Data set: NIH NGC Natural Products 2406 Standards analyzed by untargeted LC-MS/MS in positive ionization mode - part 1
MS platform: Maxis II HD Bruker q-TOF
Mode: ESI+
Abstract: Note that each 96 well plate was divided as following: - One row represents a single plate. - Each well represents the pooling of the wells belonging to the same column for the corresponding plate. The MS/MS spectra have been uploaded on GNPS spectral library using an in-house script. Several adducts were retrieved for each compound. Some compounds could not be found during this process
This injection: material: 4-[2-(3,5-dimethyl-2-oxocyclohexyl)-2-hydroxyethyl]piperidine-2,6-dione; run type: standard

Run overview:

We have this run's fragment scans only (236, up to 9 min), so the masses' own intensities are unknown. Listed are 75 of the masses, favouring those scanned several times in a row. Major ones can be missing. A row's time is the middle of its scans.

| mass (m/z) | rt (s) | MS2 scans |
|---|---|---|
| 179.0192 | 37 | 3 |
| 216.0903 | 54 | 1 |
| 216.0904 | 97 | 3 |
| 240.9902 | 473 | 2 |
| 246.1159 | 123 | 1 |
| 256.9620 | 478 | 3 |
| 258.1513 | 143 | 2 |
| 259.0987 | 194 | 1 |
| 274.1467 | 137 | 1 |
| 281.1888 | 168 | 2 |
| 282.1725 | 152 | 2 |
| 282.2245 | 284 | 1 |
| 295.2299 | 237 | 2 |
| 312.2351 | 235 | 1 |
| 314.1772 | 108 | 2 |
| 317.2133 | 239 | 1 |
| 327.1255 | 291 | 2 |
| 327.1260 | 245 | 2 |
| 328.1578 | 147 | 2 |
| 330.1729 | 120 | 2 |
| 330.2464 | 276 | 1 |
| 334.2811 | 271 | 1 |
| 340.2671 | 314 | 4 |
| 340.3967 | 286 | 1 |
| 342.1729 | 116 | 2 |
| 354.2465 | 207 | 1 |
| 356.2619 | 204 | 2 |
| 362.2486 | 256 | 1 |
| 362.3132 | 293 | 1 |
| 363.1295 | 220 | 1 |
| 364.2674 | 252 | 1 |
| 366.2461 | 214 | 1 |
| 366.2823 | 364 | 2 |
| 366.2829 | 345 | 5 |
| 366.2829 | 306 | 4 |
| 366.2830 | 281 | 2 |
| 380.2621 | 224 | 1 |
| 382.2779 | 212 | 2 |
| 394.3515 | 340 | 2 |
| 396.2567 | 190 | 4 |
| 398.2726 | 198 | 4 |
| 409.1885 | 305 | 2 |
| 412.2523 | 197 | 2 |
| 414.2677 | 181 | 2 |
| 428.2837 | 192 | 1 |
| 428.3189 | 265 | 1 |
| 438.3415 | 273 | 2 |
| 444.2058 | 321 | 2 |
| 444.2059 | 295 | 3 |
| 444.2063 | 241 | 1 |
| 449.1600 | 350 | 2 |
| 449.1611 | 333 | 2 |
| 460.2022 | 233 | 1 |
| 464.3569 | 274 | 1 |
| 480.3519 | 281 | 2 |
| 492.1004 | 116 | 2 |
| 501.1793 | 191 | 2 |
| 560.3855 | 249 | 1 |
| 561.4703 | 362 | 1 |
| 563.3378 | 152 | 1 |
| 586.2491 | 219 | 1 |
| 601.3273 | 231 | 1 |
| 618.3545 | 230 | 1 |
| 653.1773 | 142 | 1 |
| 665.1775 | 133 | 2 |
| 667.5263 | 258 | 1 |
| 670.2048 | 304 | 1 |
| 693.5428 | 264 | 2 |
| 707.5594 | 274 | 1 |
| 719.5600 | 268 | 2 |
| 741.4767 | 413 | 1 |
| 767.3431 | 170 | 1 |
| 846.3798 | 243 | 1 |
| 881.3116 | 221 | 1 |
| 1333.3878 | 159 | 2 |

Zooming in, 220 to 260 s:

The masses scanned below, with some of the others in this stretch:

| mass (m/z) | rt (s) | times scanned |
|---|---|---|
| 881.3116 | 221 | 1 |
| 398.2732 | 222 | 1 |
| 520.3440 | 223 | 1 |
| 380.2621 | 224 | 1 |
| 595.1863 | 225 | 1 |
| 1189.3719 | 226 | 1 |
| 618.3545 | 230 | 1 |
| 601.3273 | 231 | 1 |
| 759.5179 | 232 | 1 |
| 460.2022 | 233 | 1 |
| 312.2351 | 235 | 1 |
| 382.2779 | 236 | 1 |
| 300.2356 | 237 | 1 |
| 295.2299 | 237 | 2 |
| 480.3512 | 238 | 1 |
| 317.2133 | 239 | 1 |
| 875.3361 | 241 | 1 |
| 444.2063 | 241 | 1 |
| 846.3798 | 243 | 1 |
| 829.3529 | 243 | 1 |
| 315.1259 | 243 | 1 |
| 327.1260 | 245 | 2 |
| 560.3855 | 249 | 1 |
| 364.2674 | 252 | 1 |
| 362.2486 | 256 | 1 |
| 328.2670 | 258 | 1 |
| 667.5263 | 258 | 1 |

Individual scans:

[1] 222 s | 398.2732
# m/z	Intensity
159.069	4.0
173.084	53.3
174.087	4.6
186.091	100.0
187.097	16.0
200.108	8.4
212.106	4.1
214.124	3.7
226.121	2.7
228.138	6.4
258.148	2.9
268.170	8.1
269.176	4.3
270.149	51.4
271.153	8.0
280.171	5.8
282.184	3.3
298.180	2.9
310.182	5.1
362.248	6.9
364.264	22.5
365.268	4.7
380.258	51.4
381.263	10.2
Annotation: Ion C25H36NO3+, likely [M+H]+ of C25H35NO3; structure open. Confidence 0.84.
Assigned peaks:
186.091 = C12H12NO+
200.108 = C13H14NO+ (loss of C12H22O2)
212.106 = C14H14NO+ (loss of C11H22O2)
228.138 = C15H18NO+ (loss of C10H18O2)
268.170 = C18H22NO+ (loss of C7H14O2)
270.149 = C17H20NO2+ (loss of C8H16O)
280.171 = C19H22NO+ (loss of C6H14O2)
310.182 = C20H24NO2+ (loss of C5H12O)
362.248 = C25H32NO+ (loss of 2 H2O)
380.258 = C25H34NO2+ (loss of H2O)
Candidates for C25H35NO3 [M+H]+, with the chance of each:
CCCCCC=CC=CC(CCCCCc1cc(=O)c2ccccc2n1C)OO (in silico): 0.08
CCCCCC1OC1C=CC(O)CCCCCc1cc(=O)c2ccccc2n1C (in silico): 0.04
none of these: 0.88

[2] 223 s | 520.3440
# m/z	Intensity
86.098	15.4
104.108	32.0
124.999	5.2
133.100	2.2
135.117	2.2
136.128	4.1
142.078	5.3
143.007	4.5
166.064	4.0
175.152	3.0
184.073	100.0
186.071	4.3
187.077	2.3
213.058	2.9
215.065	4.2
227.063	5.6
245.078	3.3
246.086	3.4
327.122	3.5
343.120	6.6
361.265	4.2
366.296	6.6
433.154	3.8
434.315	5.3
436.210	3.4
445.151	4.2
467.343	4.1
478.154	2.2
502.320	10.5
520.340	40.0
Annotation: A weak lead: LPC 18:2, C26H50NO7P, [M+H]+. Confidence 0.59.
Assigned peaks:
104.108 = C5H14NO+
124.999 = C2H6O4P+
184.073 = C5H15NO4P+
520.340 = C26H51NO7P+ precursor

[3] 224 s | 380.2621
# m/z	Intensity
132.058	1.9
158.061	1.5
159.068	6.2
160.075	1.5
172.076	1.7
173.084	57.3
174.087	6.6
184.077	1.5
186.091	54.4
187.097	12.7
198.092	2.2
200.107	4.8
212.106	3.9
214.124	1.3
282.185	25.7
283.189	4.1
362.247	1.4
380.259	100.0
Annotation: Comes out with scan 1, and the two masses fit one molecule, C25H35NO3, as [M+H]+ there and [M+H-H2O]+ here. So this ion is probably C25H34NO2+.
Assigned peaks:
186.091 = C12H12NO+ (loss of C13H22O)
200.107 = C13H14NO+ (loss of C12H20O)
212.106 = C14H14NO+ (loss of C11H20O)
282.185 = C19H24NO+ (loss of C6H10O)
380.259 = C25H34NO2+ precursor

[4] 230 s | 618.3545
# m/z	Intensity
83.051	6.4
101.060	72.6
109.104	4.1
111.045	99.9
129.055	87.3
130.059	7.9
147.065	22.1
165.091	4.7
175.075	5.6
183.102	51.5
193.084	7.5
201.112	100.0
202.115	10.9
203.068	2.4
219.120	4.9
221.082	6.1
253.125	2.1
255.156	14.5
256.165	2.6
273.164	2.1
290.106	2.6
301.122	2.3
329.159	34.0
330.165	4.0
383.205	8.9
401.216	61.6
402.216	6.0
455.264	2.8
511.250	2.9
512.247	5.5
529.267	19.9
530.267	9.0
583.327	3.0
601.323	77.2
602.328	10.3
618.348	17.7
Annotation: [M+NH4]+ of C30H48O12; best candidate, uncertain: (AA-BD)3 cyclic, O=C1CCCCC(=O)OCCCCOC(=O)CCCCC(=O)OCCCCOC(=O)CCCCC(=O)OCCCCO1. Confidence 0.61. Class: Carboxylic acids and derivatives.
Assigned peaks:
83.051 = C5H7O+
101.060 = C5H9O2+
111.045 = C6H7O2+
129.055 = C6H9O3+
147.065 = C6H11O4+
165.091 = C10H13O2+
175.075 = C11H11O2+
183.102 = C10H15O3+
193.084 = C11H13O3+
201.112 = C10H17O4+
219.120 = C10H19O5+
221.082 = C12H13O4+
255.156 = C14H23O4+
329.159 = C16H25O7+
383.205 = C20H31O7+
401.216 = C20H33O8+
529.267 = C26H41O11+ (loss of C4H11NO)
601.323 = C30H49O12+ (loss of NH3)
618.348 = C30H52NO12+ precursor
Candidates for C30H48O12 [M+NH4]+, with the chance of each:
(AA-BD)3 cyclic, O=C1CCCCC(=O)OCCCCOC(=O)CCCCC(=O)OCCCCOC(=O)CCCCC(=O)OCCCCO1: 0.61
none of these: 0.39

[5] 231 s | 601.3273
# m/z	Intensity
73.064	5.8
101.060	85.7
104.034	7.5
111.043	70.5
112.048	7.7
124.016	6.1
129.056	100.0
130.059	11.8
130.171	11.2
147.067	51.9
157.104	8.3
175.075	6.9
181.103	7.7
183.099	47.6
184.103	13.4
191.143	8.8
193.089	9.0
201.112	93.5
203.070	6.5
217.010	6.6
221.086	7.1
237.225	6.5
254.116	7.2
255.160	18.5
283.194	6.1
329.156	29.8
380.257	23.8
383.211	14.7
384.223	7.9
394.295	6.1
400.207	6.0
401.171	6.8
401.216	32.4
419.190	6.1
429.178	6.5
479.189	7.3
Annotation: Elutes with scan 4, and the two masses fit one molecule, C30H48O12, as [M+NH4]+ there and [M+H]+ here. [M+H]+ of C30H48O12, probably (AA-BD)3 cyclic, O=C1CCCCC(=O)OCCCCOC(=O)CCCCC(=O)OCCCCOC(=O)CCCCC(=O)OCCCCO1. Confidence 0.77. Class: Carboxylic acids and derivatives.
Assigned peaks:
73.064 = C4H9O+
101.060 = C5H9O2+
111.043 = C6H7O2+
129.056 = C6H9O3+
147.067 = C6H11O4+
175.075 = C11H11O2+
181.103 = C14H13+
191.143 = C13H19O+
201.112 = C10H17O4+
203.070 = C12H11O3+
255.160 = C14H23O4+
401.216 = C20H33O8+
419.190 = C19H31O10+ (loss of C11H18O2)
429.178 = C20H29O10+ (loss of C10H20O2)
Candidates for C30H48O12 [M+H]+, with the chance of each:
(AA-BD)3 cyclic, O=C1CCCCC(=O)OCCCCOC(=O)CCCCC(=O)OCCCCOC(=O)CCCCC(=O)OCCCCO1: 0.77
none of these: 0.23

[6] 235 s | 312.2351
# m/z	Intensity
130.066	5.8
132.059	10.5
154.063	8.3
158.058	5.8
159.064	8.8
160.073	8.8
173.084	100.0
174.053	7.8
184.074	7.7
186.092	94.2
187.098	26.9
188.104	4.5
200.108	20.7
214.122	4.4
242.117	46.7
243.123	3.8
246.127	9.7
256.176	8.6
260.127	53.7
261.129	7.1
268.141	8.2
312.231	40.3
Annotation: Ion C21H30NO+, likely [M+H]+ of C21H29NO; structure open. Confidence 0.96.
Assigned peaks:
130.066 = C9H8N+ (loss of C12H22O)
158.058 = C10H8NO+ (loss of C11H22)
186.092 = C12H12NO+ (loss of C9H18)
200.108 = C13H14NO+ (loss of C8H16)
214.122 = C14H16NO+ (loss of C7H14)
312.231 = C21H30NO+ precursor
Candidates for C21H29NO [M+H]+, with the chance of each:
1-methyl-2-[(Z)-undec-5-enyl]quinolin-4-one, CCCCCC=CCCCCc1cc(=O)c2ccccc2n1C: 0.29
1-Methyl-2-(undec-6-enyl)quinolin-4(1H)-one, CCCCC=CCCCCCc1cc(=O)c2ccccc2n1C: 0.10
none of these: 0.61

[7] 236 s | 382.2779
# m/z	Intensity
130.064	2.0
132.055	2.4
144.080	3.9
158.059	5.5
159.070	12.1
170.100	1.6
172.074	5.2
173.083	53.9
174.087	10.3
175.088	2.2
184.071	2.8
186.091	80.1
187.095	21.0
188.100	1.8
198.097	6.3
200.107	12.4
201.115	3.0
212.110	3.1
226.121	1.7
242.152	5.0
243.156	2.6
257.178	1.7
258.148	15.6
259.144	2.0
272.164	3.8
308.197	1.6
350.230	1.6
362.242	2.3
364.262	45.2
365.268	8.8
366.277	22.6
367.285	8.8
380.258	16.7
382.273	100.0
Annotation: Ion C25H36NO2+, likely [M+H]+ of C25H35NO2; structure open. Confidence 0.88. Class: Quinolines and derivatives.
Assigned peaks:
144.080 = C10H10N+
158.059 = C10H8NO+
172.074 = C11H10NO+
186.091 = C12H12NO+ (loss of C13H24O)
200.107 = C13H14NO+ (loss of C12H22O)
242.152 = C16H20NO+ (loss of C9H16O)
258.148 = C16H20NO2+ (loss of C9H16)
272.164 = C17H22NO2+ (loss of C8H14)
364.262 = C25H34NO+ (loss of H2O)
382.273 = C25H36NO2+ precursor

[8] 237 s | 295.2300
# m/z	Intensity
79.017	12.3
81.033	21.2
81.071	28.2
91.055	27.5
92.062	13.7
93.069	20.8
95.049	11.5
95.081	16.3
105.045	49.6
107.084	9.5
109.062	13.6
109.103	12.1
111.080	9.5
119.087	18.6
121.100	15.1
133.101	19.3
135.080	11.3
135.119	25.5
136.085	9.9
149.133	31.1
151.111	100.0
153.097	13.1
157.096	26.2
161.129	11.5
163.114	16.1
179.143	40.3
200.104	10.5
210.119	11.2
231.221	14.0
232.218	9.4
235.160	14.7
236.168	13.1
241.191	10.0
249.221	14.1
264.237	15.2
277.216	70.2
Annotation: Ion C18H31O3+, likely [M+H]+ of C18H30O3; structure open. Confidence 0.89. Class: Fatty Acyls. This scan alone may not settle the call.
Assigned peaks:
79.017 = C5H3O+
81.033 = C5H5O+
81.071 = C6H9+
91.055 = C7H7+
93.069 = C7H9+
95.049 = C6H7O+
109.103 = C8H13+ (loss of C10H18O3)
111.080 = C7H11O+ (loss of C11H20O2)
119.087 = C9H11+ (loss of C9H20O3)
121.100 = C9H13+ (loss of C9H18O3)
133.101 = C10H13+ (loss of C8H18O3)
135.080 = C9H11O+ (loss of C9H20O2)
149.133 = C11H17+ (loss of C7H14O3)
151.111 = C10H15O+ (loss of C8H16O2)
179.143 = C12H19O+ (loss of C6H12O2)
249.221 = C17H29O+ (loss of CH2O2)
277.216 = C18H29O2+ (loss of H2O)

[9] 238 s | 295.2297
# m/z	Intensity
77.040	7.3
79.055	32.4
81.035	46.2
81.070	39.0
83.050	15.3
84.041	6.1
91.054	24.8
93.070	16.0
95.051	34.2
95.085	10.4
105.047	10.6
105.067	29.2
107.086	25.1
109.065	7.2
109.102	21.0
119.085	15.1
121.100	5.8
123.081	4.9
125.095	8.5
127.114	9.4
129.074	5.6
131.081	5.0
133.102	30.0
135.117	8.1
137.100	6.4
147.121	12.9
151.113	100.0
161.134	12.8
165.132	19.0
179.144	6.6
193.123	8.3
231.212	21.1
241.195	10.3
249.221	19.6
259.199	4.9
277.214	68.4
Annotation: A weak lead: FA 18:3;O, C18H30O3, [M+H]+. Confidence 0.53.
Assigned peaks:
77.040 = C6H5+
79.055 = C6H7+
81.035 = C5H5O+
81.070 = C6H9+
83.050 = C5H7O+
91.054 = C7H7+
93.070 = C7H9+
95.051 = C6H7O+
95.085 = C7H11+
107.086 = C8H11+ (loss of C10H20O3)
109.065 = C7H9O+ (loss of C11H22O2)
109.102 = C8H13+ (loss of C10H18O3)
119.085 = C9H11+ (loss of C9H20O3)
121.100 = C9H13+ (loss of C9H18O3)
123.081 = C8H11O+ (loss of C10H20O2)
125.095 = C8H13O+ (loss of C10H18O2)
133.102 = C10H13+ (loss of C8H18O3)
135.117 = C10H15+ (loss of C8H16O3)
151.113 = C10H15O+ (loss of C8H16O2)
161.134 = C12H17+ (loss of C6H14O3)
179.144 = C12H19O+ (loss of C6H12O2)
193.123 = C12H17O2+ (loss of C6H14O)
231.212 = C17H27+ (loss of CH2O2 + H2O)
241.195 = C18H25+ (loss of 3 H2O)
249.221 = C17H29O+ (loss of CH2O2)
277.214 = C18H29O2+ (loss of H2O)

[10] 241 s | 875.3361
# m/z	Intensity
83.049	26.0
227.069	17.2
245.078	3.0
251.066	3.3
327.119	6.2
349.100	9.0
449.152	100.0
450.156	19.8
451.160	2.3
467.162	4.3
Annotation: Composition C48H52NaO14+; not identified further. Confidence 1.00. Class: Coumarins and derivatives.
Assigned peaks:
83.049 = C5H7O+
Candidates for C24H26O7 [2M+Na]+, with the chance of each:
CC=C(C)C(=O)OC1c2c(ccc3ccc(=O)oc23)OC(C)(C)C1OC(=O)C(C)=CC: 0.26
CC(C)=CC(=O)OC1c2c(ccc3ccc(=O)oc23)OC(C)(C)C1OC(=O)C=C(C)C: 0.26
HY-N12304, CC=C(C)C(=O)OC1c2cc3ccc(=O)oc3cc2OC(C)(C)C1OC(=O)C(C)=CC: 0.08
Decursidin, CC(C)=CC(=O)OC1c2cc3ccc(=O)oc3cc2OC(C)(C)C1OC(=O)C=C(C)C: 0.07
CCC=CC(=O)OC1c2c(ccc3ccc(=O)oc23)OC(C)(C)C1OC(=O)C=C(C)C: 0.04
none of these: 0.29

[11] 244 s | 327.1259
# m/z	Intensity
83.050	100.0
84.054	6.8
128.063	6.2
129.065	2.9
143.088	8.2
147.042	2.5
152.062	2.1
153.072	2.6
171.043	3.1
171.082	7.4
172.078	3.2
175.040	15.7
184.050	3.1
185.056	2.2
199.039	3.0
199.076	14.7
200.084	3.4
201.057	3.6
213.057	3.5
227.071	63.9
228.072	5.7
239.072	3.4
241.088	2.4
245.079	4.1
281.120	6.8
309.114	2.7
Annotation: Tentative composition C19H19O5+. This scan alone may not settle the call. Confidence 0.54.
Assigned peaks:
83.050 = C5H7O+
171.082 = C12H11O+ (loss of C7H8O4)
175.040 = C10H7O3+ (loss of C9H12O2)
199.076 = C13H11O2+ (loss of C6H8O3)
227.071 = C14H11O3+ (loss of C5H8O2)
245.079 = C14H13O4+ (loss of C5H6O)
281.120 = C18H17O3+ (loss of CH2O2)

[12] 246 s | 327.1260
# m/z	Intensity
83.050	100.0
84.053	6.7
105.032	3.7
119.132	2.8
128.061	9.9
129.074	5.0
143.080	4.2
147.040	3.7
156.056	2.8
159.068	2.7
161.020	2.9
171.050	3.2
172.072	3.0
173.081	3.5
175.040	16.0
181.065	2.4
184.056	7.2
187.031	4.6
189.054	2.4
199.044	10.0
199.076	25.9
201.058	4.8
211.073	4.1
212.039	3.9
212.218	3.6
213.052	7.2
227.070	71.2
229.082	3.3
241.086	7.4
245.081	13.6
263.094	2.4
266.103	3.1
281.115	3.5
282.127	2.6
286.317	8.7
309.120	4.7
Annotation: Tentative composition C19H19O5+. This scan alone may not settle the call. Confidence 0.62.
Assigned peaks:
83.050 = C5H7O+
175.040 = C10H7O3+ (loss of C9H12O2)
199.076 = C13H11O2+ (loss of C6H8O3)
211.073 = C14H11O2+ (loss of C5H8O3)
227.070 = C14H11O3+ (loss of C5H8O2)
241.086 = C15H13O3+ (loss of C4H6O2)
245.081 = C14H13O4+ (loss of C5H6O)

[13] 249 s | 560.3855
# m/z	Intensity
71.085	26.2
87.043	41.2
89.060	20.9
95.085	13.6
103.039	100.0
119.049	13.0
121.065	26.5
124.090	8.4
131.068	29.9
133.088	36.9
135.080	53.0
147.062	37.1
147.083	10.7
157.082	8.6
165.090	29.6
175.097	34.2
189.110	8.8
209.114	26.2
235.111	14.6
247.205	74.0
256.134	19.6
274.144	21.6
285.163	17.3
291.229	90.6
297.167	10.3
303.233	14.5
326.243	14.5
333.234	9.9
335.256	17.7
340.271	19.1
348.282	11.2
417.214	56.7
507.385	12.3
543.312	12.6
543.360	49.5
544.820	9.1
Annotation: Tentative composition C29H54NO9+. This scan alone may not settle the call. Confidence 0.84.
Assigned peaks:
71.085 = C5H11+
87.043 = C4H7O2+
89.060 = C4H9O2+
95.085 = C7H11+
103.039 = C4H7O3+
119.049 = C8H7O+
121.065 = C8H9O+
131.068 = C6H11O3+
135.080 = C9H11O+
165.090 = C10H13O2+
175.097 = C8H15O4+
235.111 = C17H15O+
247.205 = C17H27O+
256.134 = C16H18NO2+
274.144 = C16H20NO3+
285.163 = C22H21+
291.229 = C19H31O2+
297.167 = C16H25O5+
303.233 = C20H31O2+
335.256 = C21H35O3+
417.214 = C20H33O9+ (loss of C9H21N)

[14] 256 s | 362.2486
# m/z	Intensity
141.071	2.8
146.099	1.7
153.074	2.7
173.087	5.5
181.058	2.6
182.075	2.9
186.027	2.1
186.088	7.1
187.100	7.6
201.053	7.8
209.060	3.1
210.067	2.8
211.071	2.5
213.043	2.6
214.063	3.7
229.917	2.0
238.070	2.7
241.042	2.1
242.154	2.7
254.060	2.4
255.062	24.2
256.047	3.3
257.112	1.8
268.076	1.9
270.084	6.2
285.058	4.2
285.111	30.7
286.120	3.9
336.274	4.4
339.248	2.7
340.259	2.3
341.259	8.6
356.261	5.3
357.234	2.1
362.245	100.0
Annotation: Tentative composition C23H33NNaO+. This ion alone may not settle the call.

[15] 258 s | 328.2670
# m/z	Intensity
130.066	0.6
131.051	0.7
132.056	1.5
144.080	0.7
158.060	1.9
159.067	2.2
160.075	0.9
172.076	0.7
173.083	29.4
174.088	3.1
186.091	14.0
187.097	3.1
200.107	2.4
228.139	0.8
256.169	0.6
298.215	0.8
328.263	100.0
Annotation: Ion C22H34NO+, likely [M+H]+ of C22H33NO; structure open. Confidence 0.73.
Assigned peaks:
158.060 = C10H8NO+ (loss of C12H26)
186.091 = C12H12NO+ (loss of C10H22)
200.107 = C13H14NO+ (loss of C9H20)
328.263 = C22H34NO+ precursor
Candidates for C22H33NO [M+H]+, with the chance of each:
2-dodecyl-1-methylquinolin-4-one, CCCCCCCCCCCCc1cc(=O)c2ccccc2n1C: 0.30
none of these: 0.70

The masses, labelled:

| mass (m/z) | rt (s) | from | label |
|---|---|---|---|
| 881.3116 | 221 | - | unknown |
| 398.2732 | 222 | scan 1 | probably C25H35NO3 [M+H]+ |
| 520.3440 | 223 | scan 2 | tentatively LPC 18:2, C26H50NO7P [M+H]+ |
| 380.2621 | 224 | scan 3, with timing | probably [M+H-H2O]+ of the molecule that gives 398.2732 (C25H35NO3) |
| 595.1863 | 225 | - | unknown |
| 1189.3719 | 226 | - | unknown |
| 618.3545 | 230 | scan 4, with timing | probably [M+NH4]+ of the molecule that gives 601.3273 (likely (AA-BD)3 cyclic), usually a lab contaminant |
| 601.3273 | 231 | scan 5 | likely (AA-BD)3 cyclic, C30H48O12 [M+H]+, usually a lab contaminant |
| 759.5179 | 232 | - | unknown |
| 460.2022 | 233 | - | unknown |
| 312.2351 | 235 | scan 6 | probably C21H29NO [M+H]+ |
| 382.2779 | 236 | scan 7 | probably C25H35NO2 [M+H]+ |
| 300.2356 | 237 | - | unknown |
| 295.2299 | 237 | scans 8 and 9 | tentatively FA 18:3;O, C18H30O3 [M+H]+ |
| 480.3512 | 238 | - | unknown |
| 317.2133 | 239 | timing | probably [M+Na]+ of the molecule that gives 295.2299 (tentatively FA 18:3;O) |
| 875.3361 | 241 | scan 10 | C48H52NaO14+ |
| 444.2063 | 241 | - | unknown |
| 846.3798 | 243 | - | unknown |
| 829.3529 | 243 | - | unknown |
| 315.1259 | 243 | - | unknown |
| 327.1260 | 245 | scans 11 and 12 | tentatively C19H19O5+ |
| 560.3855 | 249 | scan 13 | tentatively C29H54NO9+ |
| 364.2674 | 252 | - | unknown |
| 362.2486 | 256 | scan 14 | tentatively C23H33NNaO+ |
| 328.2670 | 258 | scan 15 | probably C22H33NO [M+H]+ |
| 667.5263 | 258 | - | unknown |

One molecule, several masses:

- At 222 s, 2 masses probably come from one molecule, C25H35NO3: 398.2732 [M+H]+ and 380.2621 [M+H-H2O]+.
- At 231 s, 2 masses probably come from one molecule, likely (AA-BD)3 cyclic (C30H48O12), usually a lab contaminant: 601.3273 [M+H]+ and 618.3545 [M+NH4]+.
- At 237 s, 2 masses probably come from one molecule, tentatively FA 18:3;O (C18H30O3): 295.2299 [M+H]+ and 317.2133 [M+Na]+.